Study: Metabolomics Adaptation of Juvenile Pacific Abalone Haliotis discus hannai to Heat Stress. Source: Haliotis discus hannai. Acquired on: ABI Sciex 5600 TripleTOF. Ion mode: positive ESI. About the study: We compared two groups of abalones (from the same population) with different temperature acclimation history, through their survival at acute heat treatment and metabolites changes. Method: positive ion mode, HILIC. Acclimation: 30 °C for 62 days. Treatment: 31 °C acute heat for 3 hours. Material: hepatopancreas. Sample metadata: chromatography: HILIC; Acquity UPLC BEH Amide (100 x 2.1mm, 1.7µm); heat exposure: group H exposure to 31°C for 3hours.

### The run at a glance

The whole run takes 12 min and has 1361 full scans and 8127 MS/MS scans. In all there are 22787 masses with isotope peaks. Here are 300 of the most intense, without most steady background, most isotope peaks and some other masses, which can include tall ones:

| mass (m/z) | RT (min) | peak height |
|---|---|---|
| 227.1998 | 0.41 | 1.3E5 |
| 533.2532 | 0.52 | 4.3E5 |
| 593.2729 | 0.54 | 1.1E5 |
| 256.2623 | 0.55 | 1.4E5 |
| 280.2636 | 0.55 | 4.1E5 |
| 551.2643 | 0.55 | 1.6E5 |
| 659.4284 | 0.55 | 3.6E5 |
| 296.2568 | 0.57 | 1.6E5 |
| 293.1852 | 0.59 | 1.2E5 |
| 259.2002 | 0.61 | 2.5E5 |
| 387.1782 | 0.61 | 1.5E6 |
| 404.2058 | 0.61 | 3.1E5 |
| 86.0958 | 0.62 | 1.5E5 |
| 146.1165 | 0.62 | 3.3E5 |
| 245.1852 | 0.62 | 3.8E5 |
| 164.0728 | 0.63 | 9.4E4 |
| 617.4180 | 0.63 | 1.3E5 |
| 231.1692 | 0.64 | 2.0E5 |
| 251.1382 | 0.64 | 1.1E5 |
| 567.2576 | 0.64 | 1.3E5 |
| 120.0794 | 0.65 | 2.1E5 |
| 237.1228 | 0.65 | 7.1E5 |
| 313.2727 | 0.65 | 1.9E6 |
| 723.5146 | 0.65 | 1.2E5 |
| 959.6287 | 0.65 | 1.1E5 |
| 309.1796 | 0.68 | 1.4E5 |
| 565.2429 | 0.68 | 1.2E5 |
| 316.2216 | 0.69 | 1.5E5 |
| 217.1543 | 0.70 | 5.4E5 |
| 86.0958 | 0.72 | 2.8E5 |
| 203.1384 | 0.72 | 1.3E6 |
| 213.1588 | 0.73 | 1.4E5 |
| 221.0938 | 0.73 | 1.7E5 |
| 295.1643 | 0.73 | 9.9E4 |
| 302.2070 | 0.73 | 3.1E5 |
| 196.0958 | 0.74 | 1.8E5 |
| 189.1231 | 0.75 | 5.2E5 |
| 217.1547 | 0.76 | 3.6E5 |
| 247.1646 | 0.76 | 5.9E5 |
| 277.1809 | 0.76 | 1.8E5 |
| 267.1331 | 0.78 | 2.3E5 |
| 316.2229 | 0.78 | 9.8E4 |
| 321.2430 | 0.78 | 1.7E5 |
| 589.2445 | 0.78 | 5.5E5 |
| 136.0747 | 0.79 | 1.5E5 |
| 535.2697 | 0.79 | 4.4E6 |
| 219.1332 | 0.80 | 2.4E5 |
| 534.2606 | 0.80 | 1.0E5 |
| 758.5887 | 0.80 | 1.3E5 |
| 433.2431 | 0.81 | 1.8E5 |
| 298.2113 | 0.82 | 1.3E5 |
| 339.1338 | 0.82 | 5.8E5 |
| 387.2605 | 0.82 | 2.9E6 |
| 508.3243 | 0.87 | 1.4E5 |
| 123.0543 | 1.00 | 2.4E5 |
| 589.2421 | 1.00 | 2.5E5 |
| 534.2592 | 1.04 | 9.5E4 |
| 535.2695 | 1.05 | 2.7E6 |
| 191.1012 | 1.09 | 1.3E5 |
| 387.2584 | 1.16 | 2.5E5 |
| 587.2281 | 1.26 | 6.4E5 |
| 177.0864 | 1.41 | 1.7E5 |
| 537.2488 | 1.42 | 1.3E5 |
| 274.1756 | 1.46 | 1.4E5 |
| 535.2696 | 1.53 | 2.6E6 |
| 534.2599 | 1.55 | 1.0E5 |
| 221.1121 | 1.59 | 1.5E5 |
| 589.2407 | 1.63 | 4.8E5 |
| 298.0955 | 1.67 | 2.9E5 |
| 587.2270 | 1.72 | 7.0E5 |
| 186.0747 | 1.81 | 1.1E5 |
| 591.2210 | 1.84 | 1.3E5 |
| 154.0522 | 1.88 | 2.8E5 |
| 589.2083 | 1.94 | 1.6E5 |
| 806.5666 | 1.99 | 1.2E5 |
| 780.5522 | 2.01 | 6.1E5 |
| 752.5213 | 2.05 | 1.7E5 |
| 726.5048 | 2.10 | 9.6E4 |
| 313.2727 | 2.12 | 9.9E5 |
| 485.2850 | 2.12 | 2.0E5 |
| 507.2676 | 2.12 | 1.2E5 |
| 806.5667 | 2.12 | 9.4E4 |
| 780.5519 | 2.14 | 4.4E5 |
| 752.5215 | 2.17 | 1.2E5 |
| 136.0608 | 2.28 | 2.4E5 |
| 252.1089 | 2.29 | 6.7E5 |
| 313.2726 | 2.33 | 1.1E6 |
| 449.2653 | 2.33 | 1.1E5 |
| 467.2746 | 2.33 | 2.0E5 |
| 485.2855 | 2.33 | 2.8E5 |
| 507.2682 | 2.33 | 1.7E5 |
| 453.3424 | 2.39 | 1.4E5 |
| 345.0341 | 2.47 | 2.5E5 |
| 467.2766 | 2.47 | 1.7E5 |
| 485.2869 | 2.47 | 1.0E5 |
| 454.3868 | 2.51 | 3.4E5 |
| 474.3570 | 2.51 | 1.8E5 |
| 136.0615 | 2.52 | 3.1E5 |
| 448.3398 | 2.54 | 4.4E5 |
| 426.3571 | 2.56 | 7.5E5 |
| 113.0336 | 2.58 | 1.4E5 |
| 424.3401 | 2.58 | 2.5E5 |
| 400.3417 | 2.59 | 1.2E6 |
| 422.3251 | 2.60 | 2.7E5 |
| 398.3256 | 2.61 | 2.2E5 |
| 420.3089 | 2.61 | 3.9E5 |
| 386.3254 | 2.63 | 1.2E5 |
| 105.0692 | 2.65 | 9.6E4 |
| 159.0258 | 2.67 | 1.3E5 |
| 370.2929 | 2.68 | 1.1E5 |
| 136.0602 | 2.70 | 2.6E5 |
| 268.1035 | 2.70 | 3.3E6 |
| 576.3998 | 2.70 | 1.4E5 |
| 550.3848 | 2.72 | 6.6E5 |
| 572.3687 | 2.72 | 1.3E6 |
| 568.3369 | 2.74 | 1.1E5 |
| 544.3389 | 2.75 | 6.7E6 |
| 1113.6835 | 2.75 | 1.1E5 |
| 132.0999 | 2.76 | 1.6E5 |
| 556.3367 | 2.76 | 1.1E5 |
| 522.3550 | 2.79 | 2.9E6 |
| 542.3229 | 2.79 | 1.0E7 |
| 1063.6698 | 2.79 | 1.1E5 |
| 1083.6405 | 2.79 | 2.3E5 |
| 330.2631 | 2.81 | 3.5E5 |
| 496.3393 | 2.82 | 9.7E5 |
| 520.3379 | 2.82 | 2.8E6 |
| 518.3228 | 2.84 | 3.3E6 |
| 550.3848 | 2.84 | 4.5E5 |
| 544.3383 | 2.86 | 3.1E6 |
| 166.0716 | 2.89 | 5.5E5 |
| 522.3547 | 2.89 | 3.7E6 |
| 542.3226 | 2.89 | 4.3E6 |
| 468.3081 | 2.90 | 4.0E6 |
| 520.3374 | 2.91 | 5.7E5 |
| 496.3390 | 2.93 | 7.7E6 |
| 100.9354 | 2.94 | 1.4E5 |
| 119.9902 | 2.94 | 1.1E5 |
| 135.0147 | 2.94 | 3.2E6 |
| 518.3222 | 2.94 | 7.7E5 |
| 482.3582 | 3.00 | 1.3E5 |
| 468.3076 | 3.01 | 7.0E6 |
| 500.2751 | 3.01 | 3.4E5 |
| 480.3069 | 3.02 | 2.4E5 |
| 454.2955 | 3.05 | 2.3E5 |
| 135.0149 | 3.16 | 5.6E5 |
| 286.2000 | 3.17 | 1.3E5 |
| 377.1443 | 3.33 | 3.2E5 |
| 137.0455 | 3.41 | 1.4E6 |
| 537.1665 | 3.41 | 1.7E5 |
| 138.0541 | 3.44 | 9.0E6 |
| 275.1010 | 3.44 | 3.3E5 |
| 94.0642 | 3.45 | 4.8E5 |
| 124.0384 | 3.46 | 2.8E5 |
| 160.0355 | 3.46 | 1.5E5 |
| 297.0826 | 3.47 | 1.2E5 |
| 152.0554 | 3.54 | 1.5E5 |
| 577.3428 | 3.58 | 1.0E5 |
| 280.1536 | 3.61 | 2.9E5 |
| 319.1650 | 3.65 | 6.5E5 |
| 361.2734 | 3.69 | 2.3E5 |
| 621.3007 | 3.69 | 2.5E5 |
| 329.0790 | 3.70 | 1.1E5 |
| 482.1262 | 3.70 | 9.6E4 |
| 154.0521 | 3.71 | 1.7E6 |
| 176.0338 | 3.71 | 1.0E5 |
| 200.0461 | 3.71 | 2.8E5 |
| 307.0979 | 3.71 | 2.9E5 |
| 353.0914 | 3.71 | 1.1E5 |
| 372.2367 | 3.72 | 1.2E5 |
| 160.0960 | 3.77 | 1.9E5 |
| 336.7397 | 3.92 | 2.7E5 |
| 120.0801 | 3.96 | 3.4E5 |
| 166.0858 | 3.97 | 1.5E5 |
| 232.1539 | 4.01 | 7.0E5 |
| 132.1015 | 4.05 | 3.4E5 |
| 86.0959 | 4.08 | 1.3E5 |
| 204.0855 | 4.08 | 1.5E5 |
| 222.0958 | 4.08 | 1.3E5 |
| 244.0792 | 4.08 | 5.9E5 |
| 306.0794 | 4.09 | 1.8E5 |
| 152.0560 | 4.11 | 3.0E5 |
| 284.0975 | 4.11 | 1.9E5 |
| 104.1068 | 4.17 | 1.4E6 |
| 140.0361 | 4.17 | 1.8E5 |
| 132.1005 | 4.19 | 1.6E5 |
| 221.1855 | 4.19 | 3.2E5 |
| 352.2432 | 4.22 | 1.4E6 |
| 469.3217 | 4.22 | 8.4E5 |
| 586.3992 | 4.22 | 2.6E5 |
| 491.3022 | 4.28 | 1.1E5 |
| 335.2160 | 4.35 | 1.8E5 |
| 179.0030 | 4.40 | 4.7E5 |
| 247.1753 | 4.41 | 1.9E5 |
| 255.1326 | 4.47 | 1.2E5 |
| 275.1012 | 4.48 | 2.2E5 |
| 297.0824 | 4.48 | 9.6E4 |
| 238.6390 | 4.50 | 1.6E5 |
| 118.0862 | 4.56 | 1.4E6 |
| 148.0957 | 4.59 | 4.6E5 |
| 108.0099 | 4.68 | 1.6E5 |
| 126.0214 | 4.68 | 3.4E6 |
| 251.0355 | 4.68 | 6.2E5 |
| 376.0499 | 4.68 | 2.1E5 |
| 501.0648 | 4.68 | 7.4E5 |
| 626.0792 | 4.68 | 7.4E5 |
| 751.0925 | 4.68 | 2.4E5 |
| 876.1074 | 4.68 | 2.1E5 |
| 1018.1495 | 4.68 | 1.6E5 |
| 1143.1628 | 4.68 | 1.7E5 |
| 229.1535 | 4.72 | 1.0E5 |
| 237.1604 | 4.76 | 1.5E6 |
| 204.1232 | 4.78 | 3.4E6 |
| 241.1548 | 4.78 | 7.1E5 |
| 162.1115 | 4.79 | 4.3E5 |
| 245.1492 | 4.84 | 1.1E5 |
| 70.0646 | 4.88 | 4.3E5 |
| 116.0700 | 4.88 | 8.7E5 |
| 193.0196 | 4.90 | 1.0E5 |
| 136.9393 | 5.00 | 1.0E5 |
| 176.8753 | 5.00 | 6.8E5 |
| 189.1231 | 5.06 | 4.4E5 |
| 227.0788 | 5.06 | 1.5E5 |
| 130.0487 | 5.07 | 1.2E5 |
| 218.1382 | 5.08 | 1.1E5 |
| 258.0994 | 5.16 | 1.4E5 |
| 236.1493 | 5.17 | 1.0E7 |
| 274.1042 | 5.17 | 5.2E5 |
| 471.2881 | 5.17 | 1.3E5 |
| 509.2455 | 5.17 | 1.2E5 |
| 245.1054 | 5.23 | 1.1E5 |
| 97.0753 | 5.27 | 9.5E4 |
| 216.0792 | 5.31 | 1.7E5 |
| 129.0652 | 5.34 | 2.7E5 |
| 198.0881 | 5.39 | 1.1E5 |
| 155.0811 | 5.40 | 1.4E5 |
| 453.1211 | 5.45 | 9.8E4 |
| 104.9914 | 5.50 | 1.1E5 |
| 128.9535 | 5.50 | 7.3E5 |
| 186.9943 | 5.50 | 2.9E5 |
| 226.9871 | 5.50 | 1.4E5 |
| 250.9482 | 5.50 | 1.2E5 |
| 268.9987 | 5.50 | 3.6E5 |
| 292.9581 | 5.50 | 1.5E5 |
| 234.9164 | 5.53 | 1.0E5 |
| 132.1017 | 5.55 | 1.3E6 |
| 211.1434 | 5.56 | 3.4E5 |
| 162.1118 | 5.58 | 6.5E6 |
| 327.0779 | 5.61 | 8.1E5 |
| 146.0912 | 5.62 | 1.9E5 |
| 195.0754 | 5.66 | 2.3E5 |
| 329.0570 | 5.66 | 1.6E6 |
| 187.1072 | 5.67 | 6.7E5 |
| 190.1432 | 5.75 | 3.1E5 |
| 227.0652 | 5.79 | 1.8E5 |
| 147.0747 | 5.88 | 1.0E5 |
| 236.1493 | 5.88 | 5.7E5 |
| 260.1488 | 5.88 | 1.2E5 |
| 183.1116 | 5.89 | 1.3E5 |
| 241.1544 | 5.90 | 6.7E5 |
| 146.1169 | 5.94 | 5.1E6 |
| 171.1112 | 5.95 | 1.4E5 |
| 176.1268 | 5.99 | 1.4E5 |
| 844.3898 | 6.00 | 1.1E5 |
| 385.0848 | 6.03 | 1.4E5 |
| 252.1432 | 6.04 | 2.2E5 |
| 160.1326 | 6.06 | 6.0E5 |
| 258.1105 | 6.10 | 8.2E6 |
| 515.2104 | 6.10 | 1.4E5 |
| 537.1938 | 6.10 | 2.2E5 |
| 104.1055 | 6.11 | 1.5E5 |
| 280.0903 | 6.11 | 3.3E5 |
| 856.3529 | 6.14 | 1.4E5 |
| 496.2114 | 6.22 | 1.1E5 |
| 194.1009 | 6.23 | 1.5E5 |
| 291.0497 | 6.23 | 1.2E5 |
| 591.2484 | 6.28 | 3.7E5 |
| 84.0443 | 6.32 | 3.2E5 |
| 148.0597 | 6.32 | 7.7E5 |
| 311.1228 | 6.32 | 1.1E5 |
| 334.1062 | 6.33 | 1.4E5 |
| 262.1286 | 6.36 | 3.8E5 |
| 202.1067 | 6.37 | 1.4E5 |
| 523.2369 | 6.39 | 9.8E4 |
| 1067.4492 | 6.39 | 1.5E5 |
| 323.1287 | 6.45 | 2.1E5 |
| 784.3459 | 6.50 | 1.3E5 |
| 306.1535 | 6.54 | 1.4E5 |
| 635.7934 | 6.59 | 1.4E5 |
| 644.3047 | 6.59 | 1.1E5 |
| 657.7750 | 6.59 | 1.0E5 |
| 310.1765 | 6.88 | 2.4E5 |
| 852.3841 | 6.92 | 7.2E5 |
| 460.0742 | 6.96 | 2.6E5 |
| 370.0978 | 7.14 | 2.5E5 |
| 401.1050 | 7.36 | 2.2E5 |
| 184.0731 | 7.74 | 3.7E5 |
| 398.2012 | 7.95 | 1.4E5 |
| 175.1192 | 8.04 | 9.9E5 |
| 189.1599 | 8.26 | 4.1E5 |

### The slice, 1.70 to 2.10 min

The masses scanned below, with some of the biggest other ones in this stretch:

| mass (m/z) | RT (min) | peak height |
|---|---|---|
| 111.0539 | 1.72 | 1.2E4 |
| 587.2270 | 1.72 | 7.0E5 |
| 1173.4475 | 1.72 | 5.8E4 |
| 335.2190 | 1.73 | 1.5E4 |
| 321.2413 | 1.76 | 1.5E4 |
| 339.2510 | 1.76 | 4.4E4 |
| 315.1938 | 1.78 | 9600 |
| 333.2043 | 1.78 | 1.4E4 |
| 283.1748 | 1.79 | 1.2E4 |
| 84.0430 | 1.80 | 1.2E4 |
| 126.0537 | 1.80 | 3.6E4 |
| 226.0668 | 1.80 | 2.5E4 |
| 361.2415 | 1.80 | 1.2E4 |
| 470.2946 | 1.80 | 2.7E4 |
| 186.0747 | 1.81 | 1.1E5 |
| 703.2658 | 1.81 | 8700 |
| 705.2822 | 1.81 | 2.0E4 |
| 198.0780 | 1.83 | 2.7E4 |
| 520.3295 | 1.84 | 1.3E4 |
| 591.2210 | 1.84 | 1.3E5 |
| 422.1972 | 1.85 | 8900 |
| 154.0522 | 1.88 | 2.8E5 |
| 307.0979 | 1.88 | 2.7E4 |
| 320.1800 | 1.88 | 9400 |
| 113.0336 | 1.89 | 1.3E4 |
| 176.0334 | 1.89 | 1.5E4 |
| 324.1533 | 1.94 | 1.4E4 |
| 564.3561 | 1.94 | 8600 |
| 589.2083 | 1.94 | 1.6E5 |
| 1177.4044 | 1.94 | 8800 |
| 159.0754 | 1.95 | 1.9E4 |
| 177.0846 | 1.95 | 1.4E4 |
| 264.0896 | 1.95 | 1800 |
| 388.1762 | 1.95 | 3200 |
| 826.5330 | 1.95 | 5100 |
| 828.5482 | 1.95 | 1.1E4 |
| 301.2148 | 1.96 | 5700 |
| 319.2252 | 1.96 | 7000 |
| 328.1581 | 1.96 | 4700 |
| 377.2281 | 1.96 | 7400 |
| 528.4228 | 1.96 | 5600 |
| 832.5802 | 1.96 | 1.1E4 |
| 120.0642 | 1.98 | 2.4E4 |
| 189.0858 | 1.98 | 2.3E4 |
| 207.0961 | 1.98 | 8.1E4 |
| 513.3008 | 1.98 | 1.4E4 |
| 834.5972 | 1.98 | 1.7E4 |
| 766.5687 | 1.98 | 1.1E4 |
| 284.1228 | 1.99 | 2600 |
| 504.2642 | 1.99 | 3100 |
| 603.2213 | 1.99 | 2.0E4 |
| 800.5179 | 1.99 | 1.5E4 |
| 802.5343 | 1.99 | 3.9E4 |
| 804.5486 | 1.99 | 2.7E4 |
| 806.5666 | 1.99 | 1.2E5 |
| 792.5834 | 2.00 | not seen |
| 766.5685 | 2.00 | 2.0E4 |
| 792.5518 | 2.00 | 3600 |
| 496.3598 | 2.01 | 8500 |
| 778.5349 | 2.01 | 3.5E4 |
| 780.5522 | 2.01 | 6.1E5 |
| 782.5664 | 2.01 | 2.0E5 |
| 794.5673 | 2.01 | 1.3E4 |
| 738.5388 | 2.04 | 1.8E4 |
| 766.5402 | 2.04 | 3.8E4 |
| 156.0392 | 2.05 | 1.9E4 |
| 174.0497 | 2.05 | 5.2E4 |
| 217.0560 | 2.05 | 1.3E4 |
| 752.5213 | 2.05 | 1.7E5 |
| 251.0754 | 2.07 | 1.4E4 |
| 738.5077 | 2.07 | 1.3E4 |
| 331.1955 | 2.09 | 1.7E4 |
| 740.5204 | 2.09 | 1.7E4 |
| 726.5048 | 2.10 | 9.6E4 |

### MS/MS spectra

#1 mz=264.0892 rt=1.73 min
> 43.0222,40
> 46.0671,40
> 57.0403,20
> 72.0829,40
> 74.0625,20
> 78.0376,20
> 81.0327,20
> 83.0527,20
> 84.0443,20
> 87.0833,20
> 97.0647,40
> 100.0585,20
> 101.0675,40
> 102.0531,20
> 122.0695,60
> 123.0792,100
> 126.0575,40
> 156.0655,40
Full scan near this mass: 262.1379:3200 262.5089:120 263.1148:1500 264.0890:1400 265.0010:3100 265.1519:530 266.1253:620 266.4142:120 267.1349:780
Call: Small ions: 126.0575 C6H8NO2+, 72.0829 C4H10N+, 46.0671 C2H8N+. No confident formula. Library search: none.

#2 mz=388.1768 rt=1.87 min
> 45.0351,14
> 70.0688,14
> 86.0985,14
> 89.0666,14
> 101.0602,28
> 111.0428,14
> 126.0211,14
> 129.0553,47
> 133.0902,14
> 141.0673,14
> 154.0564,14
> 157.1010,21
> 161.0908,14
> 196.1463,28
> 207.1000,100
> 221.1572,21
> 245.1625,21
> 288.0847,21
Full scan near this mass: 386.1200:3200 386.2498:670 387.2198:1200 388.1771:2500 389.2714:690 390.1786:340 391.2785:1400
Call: Small ions: 86.0985 C5H12N+, 45.0351 C2H5O+. No confident formula. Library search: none.

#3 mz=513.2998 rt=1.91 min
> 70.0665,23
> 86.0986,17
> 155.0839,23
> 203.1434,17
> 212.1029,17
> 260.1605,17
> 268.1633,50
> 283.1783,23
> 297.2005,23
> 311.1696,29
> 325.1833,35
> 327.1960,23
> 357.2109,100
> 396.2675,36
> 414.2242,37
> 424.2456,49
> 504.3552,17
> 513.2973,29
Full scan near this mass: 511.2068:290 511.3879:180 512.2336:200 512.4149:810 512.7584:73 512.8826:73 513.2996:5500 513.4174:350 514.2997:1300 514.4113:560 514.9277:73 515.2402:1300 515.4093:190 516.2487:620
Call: Small ions: 86.0986 C5H12N+, 70.0665 C4H8N+. Often a marker: 86.0986 (leucine or isoleucine immonium), 70.0665 (proline immonium); isomers are possible. No confident formula. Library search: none.

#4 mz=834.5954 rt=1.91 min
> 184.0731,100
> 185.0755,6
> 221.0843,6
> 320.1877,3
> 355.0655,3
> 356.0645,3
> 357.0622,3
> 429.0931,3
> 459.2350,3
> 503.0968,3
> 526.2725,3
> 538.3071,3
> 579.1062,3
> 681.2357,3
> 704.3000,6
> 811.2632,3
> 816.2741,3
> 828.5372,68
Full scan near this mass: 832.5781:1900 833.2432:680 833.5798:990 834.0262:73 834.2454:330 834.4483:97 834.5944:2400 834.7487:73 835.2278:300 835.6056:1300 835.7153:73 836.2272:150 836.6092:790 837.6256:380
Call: PC 40:6, C48H84NO8P, [M+H]+; phosphatidylcholine by its class-specific fragments.
Assigned peaks:
  184.0731 C5H15NO4P+
  221.0843 C12H13O4+

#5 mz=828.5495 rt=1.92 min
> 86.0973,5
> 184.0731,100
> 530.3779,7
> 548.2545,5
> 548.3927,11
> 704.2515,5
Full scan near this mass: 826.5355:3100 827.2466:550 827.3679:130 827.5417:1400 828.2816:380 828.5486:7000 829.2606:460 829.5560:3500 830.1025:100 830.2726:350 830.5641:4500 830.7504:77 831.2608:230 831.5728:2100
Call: C48H79NO8P+; most likely C48H78NO8P as [M+H]+. No structure assigned. Class: Glycerophospholipids.
Assigned peaks:
  86.0973 C5H12N+
  184.0731 C5H15NO4P+
  548.3927 C32H55NO4P+

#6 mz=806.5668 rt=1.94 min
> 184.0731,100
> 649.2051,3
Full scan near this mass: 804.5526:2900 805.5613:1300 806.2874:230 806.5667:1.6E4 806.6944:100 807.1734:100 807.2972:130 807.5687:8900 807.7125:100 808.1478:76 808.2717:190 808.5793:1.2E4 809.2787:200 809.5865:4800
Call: [M+H]+ of PC 38:6, C46H80NO8P (rule-based lipid annotation).
Assigned peaks:
  184.0731 C5H15NO4P+

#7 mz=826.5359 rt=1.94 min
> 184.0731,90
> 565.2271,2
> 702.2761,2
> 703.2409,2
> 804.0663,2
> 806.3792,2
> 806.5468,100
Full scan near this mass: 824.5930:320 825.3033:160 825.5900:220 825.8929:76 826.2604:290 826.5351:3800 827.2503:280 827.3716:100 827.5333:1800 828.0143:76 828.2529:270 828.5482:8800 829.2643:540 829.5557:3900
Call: Ion formula C46H78NNaO8P+; adduct and structure open. Another ion of the same compound would help confirm this.

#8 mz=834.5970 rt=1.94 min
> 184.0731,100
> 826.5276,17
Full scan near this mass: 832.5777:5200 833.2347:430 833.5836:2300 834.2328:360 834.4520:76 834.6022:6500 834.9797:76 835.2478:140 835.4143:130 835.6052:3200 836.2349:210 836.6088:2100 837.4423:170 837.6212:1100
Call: [M+H]+ of PC 40:6, C48H84NO8P (rule-based lipid annotation). Sum composition; the individual chains are not resolved.
Assigned peaks:
  184.0731 C5H15NO4P+

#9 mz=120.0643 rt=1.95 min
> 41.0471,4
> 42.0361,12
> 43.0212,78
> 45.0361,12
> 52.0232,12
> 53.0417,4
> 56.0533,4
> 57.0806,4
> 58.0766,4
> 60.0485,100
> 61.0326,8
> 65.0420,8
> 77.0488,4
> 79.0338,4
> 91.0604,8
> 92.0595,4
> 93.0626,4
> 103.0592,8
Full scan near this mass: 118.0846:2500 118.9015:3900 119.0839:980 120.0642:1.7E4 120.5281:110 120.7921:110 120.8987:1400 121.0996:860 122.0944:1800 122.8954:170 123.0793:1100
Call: Ion formula C4H10NO3+; adduct and structure open. Some main peaks are unassigned, so the spectrum may be mixed.

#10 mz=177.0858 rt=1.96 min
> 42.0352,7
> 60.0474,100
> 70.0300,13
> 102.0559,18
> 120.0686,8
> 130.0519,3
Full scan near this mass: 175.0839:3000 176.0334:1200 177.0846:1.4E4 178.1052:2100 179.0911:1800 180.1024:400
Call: Mass differences fit C2H5NO2 to 102.0559. No confident formula. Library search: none.

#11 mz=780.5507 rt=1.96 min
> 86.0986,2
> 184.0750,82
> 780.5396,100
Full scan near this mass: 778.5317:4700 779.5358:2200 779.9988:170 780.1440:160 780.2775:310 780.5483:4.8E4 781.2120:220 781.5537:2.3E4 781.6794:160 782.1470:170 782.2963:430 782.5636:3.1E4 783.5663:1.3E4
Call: Likely the lipid PC 36:5 (C44H78NO8P, [M+H]+).
Assigned peaks:
  184.0750 C5H15NO4P+

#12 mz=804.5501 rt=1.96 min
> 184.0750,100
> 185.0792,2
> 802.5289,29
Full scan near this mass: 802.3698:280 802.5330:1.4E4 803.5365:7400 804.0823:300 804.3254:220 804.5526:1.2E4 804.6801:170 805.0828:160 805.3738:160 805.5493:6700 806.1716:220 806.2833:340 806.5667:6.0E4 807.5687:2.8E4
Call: PC 38:7, C46H78NO8P, [M+H]+; phosphatidylcholine by its class-specific fragments.
Assigned peaks:
  184.0750 C5H15NO4P+

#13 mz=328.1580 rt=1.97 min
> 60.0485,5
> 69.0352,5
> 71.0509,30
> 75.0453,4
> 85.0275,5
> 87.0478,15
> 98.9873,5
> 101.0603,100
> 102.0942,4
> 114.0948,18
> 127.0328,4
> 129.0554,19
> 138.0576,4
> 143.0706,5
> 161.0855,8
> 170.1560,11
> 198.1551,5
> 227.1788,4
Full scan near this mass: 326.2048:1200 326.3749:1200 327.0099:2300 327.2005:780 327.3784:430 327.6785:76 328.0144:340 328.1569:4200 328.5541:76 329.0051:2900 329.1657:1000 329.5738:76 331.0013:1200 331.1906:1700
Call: Small ions: 71.0509 C4H7O+, 69.0352 C4H5O+. No confident formula. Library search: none.

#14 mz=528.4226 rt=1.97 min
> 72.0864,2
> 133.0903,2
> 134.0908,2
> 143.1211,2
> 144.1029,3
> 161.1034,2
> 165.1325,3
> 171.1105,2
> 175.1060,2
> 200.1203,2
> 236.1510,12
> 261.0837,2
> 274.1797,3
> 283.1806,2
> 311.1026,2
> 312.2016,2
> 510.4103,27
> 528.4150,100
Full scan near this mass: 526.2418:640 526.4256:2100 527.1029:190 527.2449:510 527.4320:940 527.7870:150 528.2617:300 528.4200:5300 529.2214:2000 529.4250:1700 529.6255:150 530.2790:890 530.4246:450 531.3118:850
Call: Level 3: LDGTS 20:1 | C30H57NO6 | [M+H]+.
Assigned peaks:
  144.1029 C7H14NO2+
  236.1510 C10H22NO5+

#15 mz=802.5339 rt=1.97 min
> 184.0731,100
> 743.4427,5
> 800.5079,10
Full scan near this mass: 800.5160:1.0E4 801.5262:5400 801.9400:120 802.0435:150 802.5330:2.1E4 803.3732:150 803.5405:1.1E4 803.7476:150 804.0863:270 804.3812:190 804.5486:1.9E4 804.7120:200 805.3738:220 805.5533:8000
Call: Comes out with scan 11, and together they fit one molecule, C44H78NO8P, as [M+H]+ there and [M+Na]+ here. So this ion is probably C44H78NNaO8P+.

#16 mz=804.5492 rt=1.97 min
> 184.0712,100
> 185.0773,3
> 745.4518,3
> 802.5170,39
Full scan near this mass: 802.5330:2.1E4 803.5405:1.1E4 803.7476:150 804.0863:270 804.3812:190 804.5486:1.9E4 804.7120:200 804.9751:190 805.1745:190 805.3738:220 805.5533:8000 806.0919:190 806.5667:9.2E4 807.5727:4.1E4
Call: Best ion formula, uncertain: C46H79NO8P+. The call may need more than this one scan.

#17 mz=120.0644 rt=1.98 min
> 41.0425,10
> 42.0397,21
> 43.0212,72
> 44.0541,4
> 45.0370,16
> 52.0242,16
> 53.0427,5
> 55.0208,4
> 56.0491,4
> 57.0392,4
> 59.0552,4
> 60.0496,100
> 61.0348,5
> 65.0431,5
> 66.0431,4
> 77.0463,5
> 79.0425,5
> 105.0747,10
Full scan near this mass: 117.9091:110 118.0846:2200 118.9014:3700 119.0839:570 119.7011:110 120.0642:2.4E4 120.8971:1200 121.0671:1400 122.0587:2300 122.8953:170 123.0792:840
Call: Ion formula C4H10NO3+; adduct and structure open. Some main peaks are unassigned, so the spectrum may be mixed.

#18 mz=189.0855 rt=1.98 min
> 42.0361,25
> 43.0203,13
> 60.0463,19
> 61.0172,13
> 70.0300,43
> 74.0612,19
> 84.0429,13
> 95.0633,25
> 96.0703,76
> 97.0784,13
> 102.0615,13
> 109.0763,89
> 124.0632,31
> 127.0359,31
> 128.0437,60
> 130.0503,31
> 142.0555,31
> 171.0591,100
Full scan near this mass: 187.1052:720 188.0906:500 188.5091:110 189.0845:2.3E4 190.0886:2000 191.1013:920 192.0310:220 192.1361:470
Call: Small ions: 74.0612 C3H8NO+, 60.0463 C2H6NO+. No confident formula. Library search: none.

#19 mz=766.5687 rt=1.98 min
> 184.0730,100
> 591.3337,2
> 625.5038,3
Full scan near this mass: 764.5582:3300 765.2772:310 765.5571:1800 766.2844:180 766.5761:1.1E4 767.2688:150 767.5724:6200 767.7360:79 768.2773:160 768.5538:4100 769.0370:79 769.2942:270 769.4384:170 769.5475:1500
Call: ether phosphatidylcholine; PC O-36:5; C44H80NO7P; [M+H]+.
Assigned peaks:
  184.0730 C5H15NO4P+

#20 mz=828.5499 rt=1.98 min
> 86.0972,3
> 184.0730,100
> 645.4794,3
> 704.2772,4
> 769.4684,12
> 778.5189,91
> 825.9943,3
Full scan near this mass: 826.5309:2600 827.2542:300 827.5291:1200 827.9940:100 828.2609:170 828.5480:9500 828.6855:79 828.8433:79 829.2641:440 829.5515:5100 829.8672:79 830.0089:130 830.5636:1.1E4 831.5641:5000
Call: Best ion formula, uncertain: C48H79NO8P+.
Assigned peaks:
  184.0730 C5H15NO4P+
  778.5189 C47H73NO6P+

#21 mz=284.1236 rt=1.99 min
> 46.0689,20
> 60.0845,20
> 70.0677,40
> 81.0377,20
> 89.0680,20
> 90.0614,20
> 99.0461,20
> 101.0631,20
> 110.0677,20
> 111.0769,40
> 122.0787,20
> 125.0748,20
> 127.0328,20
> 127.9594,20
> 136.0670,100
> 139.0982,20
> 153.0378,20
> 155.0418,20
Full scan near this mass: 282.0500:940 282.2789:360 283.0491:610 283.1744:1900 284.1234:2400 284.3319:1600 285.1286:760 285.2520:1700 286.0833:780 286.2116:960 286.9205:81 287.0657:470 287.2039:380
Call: Small ions: 99.0461 C5H7O2+. No confident formula. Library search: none.

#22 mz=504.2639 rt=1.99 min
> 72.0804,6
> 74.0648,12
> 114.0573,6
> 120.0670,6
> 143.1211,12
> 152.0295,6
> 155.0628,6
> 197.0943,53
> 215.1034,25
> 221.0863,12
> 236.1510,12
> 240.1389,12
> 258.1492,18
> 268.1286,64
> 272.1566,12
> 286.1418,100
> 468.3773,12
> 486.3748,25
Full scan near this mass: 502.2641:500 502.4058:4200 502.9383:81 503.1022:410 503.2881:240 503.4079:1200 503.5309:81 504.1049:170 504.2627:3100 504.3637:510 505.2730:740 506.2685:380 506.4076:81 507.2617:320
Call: Small ions: 114.0573 C5H8NO2+, 72.0804 C4H10N+. No confident formula. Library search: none.

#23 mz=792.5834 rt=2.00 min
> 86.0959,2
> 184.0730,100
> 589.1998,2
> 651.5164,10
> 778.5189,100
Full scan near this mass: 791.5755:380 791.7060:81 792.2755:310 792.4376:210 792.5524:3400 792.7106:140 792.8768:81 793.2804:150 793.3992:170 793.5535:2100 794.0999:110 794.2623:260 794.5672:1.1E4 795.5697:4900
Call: [M+H]+ of PC O-38:6, C46H82NO7P (rule-based lipid annotation). Sum composition; the individual chains are not resolved.
Assigned peaks:
  184.0730 C5H15NO4P+
  651.5164 C39H72O5P+ loss of C7H11NO2

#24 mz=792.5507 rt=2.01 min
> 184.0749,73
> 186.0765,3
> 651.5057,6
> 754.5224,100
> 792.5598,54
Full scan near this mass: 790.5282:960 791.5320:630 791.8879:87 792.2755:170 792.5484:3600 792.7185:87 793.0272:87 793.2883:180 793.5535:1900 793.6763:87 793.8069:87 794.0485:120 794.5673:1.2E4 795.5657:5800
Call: Best ion formula, uncertain: C45H79NO8P+.

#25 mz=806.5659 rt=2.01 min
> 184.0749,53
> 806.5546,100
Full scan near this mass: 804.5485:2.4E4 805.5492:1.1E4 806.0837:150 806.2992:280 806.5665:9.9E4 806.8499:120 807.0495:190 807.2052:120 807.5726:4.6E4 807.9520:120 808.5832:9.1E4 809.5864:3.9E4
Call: C46H81NO8P+; most likely C46H80NO8P as [M+H]+. No structure assigned. A better scan would help confirm this.
Assigned peaks:
  184.0749 C5H15NO4P+

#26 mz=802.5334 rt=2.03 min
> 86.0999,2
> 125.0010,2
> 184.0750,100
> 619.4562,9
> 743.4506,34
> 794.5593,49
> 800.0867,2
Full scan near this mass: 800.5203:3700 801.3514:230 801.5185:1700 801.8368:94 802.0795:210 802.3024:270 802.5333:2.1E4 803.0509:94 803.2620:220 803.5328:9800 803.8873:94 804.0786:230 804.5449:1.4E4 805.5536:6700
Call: Appears at about the same time as scan 11, and the two masses fit one molecule, C44H78NO8P, as [M+H]+ there and [M+Na]+ here. So this ion is probably C44H78NNaO8P+.

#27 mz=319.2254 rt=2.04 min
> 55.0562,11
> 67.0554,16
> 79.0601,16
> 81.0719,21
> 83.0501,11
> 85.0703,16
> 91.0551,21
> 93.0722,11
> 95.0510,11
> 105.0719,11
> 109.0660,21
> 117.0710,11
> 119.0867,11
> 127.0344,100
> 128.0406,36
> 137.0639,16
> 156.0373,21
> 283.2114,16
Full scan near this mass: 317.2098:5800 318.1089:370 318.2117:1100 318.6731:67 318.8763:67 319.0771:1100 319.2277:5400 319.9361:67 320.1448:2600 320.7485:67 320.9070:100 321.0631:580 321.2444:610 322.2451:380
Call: Best ion formula, uncertain: C20H31O3+. Some main peaks are unassigned, so the spectrum may be mixed.

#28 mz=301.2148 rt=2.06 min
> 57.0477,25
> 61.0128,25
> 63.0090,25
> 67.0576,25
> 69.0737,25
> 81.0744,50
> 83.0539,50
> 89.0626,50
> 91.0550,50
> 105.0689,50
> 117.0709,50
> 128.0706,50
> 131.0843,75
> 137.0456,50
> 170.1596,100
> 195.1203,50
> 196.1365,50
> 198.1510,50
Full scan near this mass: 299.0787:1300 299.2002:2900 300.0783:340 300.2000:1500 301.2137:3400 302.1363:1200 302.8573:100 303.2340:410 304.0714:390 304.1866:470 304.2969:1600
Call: Best ion formula, uncertain: C20H29O2+. A better scan would help confirm this. Some main peaks are unassigned, so the spectrum may be mixed.

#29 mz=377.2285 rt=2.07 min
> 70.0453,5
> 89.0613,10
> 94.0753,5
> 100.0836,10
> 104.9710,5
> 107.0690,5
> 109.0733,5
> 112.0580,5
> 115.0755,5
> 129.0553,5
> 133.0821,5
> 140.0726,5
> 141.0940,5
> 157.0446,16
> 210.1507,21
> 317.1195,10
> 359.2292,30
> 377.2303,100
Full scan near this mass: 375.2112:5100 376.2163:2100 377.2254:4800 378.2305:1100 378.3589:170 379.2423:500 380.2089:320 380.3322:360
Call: Small ions: 89.0613 C4H9O2+. Often a marker: 89.0613 (polyethylene glycol unit); isomers are possible. No confident formula. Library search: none.

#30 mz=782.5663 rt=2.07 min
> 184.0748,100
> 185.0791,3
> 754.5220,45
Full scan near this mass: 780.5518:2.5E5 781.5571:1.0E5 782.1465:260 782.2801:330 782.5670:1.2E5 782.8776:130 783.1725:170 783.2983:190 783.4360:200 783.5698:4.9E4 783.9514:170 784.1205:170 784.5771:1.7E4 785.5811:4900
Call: Likely the lipid PC 36:4 (C44H80NO8P, [M+H]+).
Assigned peaks:
  184.0748 C5H15NO4P+

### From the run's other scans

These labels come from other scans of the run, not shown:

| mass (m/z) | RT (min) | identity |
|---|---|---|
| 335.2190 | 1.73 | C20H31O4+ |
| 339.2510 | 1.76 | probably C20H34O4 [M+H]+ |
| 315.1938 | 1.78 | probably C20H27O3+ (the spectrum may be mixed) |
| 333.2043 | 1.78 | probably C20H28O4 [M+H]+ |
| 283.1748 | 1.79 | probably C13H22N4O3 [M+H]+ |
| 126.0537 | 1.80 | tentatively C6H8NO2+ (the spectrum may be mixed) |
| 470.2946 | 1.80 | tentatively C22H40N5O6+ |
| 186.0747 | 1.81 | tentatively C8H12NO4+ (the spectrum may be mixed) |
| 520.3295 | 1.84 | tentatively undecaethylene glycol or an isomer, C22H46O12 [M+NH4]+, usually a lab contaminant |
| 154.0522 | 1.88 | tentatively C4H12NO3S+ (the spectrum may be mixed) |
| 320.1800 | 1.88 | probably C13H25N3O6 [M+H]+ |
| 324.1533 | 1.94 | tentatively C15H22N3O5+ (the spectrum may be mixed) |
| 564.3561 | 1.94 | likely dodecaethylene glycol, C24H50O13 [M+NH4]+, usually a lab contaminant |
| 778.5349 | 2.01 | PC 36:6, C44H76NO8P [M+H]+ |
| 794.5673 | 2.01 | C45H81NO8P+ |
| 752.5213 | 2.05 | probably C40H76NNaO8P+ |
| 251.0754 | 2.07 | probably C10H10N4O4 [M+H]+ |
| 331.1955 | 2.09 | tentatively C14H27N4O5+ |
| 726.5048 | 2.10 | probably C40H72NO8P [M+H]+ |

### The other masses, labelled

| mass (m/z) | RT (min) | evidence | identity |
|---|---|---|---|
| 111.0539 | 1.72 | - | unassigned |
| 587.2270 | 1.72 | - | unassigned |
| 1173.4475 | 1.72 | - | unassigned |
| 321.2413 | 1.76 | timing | probably [M+H-H2O]+ of the molecule that gives 339.2510 (C20H34O4) |
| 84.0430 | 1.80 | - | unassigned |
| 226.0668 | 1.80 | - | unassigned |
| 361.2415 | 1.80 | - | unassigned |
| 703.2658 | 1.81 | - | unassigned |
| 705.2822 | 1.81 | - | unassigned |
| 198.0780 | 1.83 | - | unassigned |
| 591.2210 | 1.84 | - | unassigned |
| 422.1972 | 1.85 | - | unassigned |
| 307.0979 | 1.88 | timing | probably [2M+H]+ of the molecule that gives 154.0522 (tentatively C4H11NO3S) |
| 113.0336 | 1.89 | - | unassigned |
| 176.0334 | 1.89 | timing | probably [M+Na]+ of the molecule that gives 154.0522 (tentatively C4H11NO3S) |
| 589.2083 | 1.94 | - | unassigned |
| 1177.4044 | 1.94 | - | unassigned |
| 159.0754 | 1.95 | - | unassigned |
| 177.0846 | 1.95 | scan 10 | unassigned |
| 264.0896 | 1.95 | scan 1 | unassigned |
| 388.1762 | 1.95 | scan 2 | unassigned |
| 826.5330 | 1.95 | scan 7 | probably C46H78NNaO8P+ |
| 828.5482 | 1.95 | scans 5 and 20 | probably C48H78NO8P [M+H]+ |
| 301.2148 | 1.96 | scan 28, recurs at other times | tentatively C20H29O2+ (the spectrum may be mixed) (perhaps background, or a peak's tail) |
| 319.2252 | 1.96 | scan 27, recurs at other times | tentatively C20H31O3+ (the spectrum may be mixed) (perhaps background, or a peak's tail) |
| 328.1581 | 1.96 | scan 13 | unassigned |
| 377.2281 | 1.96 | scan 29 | unassigned |
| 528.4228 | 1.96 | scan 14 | LDGTS 20:1, C30H57NO6 [M+H]+ |
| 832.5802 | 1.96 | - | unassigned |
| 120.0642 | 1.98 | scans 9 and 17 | probably C4H10NO3+ (the spectrum may be mixed) |
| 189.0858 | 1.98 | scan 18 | unassigned |
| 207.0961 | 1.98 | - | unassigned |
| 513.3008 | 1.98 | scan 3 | unassigned |
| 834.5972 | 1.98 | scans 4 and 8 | PC 40:6, C48H84NO8P [M+H]+ |
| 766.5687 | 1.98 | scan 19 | PC O-36:5, C44H80NO7P [M+H]+ |
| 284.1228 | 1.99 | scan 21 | unassigned |
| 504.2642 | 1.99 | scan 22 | unassigned |
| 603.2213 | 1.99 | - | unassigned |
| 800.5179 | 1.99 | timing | probably [M+Na]+ of the molecule that gives 778.5349 (PC 36:6) |
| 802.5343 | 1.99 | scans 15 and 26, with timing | probably [M+Na]+ of the molecule that gives 780.5522 (likely PC 36:5) |
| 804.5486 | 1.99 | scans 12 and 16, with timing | PC 38:7, C46H78NO8P [M+H]+, though it may just be [M+Na]+ of the molecule that gives 782.5664 (likely PC 36:4) |
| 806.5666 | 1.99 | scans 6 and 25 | PC 38:6, C46H80NO8P [M+H]+ |
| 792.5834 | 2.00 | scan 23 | PC O-38:6, C46H82NO7P [M+H]+ (not in the survey scan, so doubtful) |
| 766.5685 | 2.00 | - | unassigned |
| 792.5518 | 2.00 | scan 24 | tentatively C45H79NO8P+ |
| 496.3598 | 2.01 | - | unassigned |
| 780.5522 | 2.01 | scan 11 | likely PC 36:5, C44H78NO8P [M+H]+ |
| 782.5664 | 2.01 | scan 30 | likely PC 36:4, C44H80NO8P [M+H]+ |
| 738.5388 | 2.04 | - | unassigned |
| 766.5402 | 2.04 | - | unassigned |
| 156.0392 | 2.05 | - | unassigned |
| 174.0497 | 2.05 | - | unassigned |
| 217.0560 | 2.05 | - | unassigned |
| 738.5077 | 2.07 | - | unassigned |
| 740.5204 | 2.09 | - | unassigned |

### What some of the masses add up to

- At 1.76 min, 2 masses probably come from one molecule, C20H34O4: 339.2510 [M+H]+ and 321.2413 [M+H-H2O]+.
- At 1.88 min, 3 masses probably come from one molecule, C4H11NO3S: 154.0522 [M+H]+, 176.0334 [M+Na]+ and 307.0979 [2M+H]+.
- At 2.01 min, 2 masses probably come from one molecule, likely PC 36:5 (C44H78NO8P): 780.5522 [M+H]+ and 802.5343 [M+Na]+.
- At 2.01 min, 2 masses probably come from one molecule, PC 36:6 (C44H76NO8P): 778.5349 [M+H]+ and 800.5179 [M+Na]+.